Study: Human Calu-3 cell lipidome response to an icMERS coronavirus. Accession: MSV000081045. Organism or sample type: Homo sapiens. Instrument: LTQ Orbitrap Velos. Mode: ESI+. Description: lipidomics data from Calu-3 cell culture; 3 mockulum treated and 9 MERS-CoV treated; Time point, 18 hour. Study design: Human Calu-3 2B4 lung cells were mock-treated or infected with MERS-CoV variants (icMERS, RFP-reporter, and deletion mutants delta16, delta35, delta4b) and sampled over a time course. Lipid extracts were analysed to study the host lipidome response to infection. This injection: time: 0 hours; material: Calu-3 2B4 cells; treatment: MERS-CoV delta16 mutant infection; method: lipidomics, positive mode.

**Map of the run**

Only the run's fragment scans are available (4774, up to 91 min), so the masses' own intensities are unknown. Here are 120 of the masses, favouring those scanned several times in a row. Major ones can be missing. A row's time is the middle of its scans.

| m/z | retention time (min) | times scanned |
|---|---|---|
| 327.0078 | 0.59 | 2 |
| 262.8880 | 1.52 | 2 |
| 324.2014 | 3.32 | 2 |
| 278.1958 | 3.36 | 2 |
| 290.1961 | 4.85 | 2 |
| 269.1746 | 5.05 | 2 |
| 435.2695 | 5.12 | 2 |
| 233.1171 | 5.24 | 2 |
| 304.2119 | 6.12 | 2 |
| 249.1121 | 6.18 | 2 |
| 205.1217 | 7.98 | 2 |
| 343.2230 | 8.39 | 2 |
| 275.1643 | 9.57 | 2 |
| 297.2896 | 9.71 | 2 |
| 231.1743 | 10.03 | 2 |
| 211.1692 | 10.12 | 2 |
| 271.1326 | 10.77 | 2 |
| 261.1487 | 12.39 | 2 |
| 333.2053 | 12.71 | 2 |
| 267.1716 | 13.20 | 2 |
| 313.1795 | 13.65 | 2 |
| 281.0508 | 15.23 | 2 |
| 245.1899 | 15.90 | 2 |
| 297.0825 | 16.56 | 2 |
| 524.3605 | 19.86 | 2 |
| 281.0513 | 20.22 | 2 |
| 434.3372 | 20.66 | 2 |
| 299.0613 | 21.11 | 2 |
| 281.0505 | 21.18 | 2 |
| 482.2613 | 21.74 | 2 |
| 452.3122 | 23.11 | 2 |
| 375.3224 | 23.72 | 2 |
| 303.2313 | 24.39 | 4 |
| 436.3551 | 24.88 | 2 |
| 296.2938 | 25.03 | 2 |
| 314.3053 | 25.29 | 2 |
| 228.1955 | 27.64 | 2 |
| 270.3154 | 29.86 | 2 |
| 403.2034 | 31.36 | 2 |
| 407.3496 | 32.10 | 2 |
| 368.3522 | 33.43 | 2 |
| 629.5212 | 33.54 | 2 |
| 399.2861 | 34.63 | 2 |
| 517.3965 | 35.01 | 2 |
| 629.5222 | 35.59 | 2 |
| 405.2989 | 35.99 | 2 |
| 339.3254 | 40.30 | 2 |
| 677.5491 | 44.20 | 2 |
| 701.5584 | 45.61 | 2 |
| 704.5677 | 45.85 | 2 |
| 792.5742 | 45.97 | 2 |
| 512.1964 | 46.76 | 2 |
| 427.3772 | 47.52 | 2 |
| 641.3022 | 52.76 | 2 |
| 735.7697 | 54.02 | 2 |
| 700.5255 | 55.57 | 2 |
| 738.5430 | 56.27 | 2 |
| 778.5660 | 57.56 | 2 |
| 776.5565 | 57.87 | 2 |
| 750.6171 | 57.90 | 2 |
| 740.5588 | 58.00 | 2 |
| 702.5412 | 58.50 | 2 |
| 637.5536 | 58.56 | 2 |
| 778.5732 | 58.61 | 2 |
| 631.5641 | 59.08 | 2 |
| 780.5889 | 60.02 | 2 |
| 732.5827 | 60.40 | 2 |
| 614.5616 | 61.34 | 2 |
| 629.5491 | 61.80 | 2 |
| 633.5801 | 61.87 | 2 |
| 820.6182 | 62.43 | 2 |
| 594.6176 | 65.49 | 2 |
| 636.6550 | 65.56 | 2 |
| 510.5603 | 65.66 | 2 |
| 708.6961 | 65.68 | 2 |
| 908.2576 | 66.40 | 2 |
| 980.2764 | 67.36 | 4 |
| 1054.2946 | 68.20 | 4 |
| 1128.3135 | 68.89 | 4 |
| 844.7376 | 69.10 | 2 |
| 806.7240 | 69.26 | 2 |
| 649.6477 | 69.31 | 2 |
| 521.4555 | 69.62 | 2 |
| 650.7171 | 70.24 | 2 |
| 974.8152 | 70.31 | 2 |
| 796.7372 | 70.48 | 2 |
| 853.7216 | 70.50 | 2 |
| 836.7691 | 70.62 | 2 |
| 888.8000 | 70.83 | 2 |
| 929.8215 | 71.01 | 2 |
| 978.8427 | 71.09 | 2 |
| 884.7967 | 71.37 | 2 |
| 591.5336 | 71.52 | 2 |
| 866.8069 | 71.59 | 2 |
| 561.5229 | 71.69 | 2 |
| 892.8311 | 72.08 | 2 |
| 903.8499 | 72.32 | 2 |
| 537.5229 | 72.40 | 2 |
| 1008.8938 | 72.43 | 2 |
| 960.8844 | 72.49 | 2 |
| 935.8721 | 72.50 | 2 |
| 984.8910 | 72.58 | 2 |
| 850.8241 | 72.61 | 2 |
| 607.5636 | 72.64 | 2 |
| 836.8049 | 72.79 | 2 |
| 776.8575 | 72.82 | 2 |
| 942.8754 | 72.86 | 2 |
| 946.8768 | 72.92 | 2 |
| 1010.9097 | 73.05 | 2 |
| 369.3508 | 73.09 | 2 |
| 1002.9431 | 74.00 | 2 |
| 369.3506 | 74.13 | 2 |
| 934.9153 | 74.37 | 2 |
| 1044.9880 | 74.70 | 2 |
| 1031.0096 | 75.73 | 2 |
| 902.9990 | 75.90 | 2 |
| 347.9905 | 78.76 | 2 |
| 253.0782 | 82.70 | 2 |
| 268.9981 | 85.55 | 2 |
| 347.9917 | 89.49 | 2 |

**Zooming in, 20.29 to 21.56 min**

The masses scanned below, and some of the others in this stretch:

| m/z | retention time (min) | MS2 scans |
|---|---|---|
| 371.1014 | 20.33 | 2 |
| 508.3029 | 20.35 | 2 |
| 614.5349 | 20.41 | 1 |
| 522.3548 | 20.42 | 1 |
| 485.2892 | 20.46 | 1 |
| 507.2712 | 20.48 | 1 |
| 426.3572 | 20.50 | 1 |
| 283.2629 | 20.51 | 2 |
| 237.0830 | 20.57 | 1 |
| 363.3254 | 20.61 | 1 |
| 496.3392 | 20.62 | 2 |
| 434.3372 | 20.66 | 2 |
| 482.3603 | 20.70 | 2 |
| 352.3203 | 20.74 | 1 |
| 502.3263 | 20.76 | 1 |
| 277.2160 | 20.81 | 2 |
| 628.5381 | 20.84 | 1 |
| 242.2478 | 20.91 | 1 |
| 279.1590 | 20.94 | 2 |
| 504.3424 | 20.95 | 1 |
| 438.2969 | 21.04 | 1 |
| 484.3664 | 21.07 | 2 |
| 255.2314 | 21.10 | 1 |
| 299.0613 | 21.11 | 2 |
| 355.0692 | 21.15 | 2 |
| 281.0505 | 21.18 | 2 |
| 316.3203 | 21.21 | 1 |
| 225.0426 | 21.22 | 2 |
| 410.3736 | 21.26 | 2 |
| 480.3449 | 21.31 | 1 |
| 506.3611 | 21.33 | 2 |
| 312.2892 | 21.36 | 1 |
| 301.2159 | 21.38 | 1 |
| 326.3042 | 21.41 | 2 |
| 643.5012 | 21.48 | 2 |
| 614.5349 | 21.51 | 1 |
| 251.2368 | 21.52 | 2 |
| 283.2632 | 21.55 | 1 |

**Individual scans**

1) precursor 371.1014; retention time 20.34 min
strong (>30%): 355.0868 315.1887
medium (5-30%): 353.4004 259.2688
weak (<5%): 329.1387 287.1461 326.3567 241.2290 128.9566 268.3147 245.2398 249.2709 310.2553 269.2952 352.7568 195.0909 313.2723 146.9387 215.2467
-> Likely siloxane background ion. A better scan would help confirm this. Confidence 0.93.

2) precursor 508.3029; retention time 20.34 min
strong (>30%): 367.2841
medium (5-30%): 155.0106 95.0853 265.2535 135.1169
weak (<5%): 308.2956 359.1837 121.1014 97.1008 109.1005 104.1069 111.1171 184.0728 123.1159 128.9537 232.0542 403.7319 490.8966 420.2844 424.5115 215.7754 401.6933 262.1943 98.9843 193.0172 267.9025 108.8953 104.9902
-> The ion is C24H47NO8P+. Confidence 1.00.
Peak assignments: 95.0853 C7H11+; 121.1014 C9H13+; 135.1169 C10H15+; 155.0106 C3H8O5P+; 265.2535 C18H33O+; 308.2956 C20H38NO+; 359.1837 C14H32O8P+; 367.2841 C22H39O4+

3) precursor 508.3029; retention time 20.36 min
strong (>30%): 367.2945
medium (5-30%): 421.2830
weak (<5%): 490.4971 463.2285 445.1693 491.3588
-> The ion is C24H47NO8P+. A better scan would help confirm this.

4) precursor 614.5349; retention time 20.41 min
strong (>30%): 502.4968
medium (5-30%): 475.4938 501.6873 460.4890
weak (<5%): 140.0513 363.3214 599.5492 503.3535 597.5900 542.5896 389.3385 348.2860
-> Likely inorganic or metal-containing ion. A better scan would help confirm this. Confidence 0.78.

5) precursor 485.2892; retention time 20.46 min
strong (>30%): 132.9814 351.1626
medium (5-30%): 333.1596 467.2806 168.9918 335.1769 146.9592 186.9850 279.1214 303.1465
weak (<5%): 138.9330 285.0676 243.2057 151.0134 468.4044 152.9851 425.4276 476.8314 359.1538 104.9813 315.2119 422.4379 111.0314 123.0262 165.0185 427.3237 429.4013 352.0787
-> The ion is C29H41O6+. A better scan would help confirm this. Much of the strong signal is not assigned to this ion.

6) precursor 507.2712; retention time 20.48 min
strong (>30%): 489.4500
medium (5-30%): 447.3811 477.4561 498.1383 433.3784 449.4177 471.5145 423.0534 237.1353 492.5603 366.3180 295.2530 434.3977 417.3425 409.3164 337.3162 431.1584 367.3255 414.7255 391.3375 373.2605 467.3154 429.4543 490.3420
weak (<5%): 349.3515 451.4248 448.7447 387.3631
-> Tentative composition C29H40NaO6+. This ion alone may not settle the call.

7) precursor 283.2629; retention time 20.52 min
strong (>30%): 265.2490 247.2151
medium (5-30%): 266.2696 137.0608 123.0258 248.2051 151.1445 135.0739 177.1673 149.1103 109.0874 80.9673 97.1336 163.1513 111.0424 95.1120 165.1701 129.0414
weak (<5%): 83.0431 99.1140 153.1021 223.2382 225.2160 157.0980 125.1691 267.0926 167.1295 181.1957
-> Ion C18H35O2+, likely [M+H]+ of C18H34O2; structure open.

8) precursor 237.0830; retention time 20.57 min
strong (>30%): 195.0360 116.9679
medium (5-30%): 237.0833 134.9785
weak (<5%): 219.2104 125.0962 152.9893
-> Likely inorganic or metal-containing ion. Confidence 0.93.

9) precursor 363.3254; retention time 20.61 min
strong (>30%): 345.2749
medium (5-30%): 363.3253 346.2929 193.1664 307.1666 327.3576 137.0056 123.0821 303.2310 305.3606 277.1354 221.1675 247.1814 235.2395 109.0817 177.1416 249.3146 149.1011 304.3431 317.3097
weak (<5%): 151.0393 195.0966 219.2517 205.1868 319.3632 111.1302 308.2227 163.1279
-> Tentative composition C24H43O2+. A better scan would help confirm this. Much of the strong signal is not assigned to this ion.

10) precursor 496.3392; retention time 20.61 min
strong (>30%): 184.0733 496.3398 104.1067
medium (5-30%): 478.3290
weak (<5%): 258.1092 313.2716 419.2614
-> LPC 16:0, C24H50NO7P, [M+H]+; lysophosphatidylcholine by its class-specific fragments.
Peak assignments: 104.1067 C5H14NO+; 184.0733 C5H15NO4P+; 478.3290 C24H49NO6P+ (loss of H2O); 496.3398 C24H51NO7P+ precursor

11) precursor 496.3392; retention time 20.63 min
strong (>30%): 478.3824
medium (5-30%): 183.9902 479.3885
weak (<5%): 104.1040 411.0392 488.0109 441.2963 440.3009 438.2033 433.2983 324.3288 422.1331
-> The ion is C24H51NO7P+. A better scan would help confirm this. Much of the strong signal is not assigned to this ion.

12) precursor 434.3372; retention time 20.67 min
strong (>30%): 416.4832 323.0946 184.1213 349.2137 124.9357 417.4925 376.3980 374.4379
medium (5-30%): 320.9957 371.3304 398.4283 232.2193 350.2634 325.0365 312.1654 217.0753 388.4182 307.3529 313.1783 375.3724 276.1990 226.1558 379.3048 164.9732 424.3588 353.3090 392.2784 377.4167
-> The ion is C23H49NO4P+. A better scan would help confirm this.

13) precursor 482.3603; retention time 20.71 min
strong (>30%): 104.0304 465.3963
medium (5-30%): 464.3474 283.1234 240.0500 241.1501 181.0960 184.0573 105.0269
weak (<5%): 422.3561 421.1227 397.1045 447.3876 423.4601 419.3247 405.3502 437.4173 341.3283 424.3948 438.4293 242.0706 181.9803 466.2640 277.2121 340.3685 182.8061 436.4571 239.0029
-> The ion is C24H53NO6P+. A better scan would help confirm this.

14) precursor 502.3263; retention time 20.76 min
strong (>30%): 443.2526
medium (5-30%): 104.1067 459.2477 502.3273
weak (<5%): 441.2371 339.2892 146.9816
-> Probably LPC O-16:1, C24H50NO6P, as [M+Na]+. Confidence 0.83.
Peak assignments: 104.1067 C5H14NO+; 443.2526 C21H41NaO6P+ (loss of C3H9N); 502.3273 C24H50NNaO6P+ precursor

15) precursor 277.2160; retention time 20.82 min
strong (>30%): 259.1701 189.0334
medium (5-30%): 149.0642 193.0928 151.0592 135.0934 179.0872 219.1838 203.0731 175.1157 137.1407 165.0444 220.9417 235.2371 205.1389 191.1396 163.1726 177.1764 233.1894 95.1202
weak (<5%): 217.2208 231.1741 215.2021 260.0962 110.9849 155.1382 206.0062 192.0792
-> The ion is C18H29O2+. A better scan would help confirm this. Much of the strong signal is not assigned to this ion.

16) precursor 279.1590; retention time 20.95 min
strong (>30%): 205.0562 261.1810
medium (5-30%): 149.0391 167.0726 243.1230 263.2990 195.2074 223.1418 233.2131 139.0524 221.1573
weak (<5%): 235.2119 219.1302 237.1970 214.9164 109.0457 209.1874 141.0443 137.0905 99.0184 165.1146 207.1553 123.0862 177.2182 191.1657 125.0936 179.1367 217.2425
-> The ion is C16H23O4+. A better scan would help confirm this. Much of the strong signal is not assigned to this ion.

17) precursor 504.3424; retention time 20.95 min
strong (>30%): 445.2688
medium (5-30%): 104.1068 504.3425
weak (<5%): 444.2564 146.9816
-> Ion C24H52NNaO6P+, likely [M+Na]+ of C24H52NO6P; structure open. Confidence 0.99.
Peak assignments: 104.1068 C5H14NO+; 445.2688 C21H43NaO6P+ (loss of C3H9N); 504.3425 C24H52NNaO6P+ precursor

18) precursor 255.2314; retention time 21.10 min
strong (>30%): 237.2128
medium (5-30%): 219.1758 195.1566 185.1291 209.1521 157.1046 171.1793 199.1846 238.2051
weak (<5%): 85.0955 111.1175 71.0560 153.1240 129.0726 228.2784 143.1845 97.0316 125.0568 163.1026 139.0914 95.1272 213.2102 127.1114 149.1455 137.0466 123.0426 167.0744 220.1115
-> Tentative composition C16H31O2+. A better scan would help confirm this. Much of the strong signal is not assigned to this ion.

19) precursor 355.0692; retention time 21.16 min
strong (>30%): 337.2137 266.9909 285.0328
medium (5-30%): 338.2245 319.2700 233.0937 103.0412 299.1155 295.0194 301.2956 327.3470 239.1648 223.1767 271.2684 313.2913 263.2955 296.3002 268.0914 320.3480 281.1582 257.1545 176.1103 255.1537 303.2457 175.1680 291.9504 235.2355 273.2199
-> Likely siloxane background ion. A better scan would help confirm this. Confidence 0.93.

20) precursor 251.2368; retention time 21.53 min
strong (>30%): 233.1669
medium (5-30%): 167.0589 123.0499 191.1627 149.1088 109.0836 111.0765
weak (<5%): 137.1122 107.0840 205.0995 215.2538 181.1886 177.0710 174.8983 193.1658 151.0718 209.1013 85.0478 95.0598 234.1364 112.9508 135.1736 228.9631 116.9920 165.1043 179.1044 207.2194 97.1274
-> The ion is C17H31O+. A better scan would help confirm this. Much of the strong signal is not assigned to this ion.

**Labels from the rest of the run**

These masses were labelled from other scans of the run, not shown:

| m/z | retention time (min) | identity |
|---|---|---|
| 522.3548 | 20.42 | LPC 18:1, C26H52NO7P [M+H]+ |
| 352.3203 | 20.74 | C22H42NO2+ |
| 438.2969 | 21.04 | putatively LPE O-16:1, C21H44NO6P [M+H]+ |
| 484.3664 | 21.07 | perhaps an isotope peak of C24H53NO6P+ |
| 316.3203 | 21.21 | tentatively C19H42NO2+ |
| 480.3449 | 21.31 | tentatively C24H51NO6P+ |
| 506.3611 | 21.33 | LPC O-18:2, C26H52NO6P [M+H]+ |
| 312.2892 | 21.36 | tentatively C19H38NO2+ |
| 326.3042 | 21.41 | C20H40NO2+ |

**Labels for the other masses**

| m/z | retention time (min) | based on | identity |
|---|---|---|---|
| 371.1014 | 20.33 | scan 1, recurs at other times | probably a siloxane background ion (perhaps background, or a peak's tail) |
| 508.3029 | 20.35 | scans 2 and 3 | C24H47NO8P+ |
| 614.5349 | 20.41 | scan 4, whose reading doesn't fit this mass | not assigned |
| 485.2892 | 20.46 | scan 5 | probably C29H41O6+ (the spectrum may be mixed) |
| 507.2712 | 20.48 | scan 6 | tentatively C29H40NaO6+ |
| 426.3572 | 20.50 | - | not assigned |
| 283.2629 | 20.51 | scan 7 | probably C18H34O2 [M+H]+ |
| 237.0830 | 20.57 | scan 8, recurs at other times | probably an inorganic or metal-containing ion (perhaps background, or a peak's tail) |
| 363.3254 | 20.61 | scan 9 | tentatively C24H43O2+ (the spectrum may be mixed) |
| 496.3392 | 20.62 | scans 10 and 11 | LPC 16:0, C24H50NO7P [M+H]+ |
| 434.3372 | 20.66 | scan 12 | probably C23H49NO4P+ |
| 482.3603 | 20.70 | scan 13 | probably C24H53NO6P+ |
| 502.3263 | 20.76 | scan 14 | likely LPC O-16:1, C24H50NO6P [M+Na]+ |
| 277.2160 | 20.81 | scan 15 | probably C18H29O2+ (the spectrum may be mixed) |
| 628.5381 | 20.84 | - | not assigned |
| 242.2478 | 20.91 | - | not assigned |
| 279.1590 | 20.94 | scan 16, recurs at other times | probably C16H23O4+ (the spectrum may be mixed) (perhaps background, or a peak's tail) |
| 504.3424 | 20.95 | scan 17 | probably C24H52NO6P [M+Na]+ |
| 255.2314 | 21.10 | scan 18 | tentatively C16H31O2+ (the spectrum may be mixed) |
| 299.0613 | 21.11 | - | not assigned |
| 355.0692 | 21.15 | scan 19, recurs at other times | probably a siloxane background ion (perhaps background, or a peak's tail) |
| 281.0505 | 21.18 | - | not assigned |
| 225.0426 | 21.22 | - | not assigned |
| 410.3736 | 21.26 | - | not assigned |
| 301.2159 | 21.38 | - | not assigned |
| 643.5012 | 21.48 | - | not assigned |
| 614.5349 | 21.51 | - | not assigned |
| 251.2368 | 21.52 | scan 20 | probably C17H31O+ (the spectrum may be mixed) |
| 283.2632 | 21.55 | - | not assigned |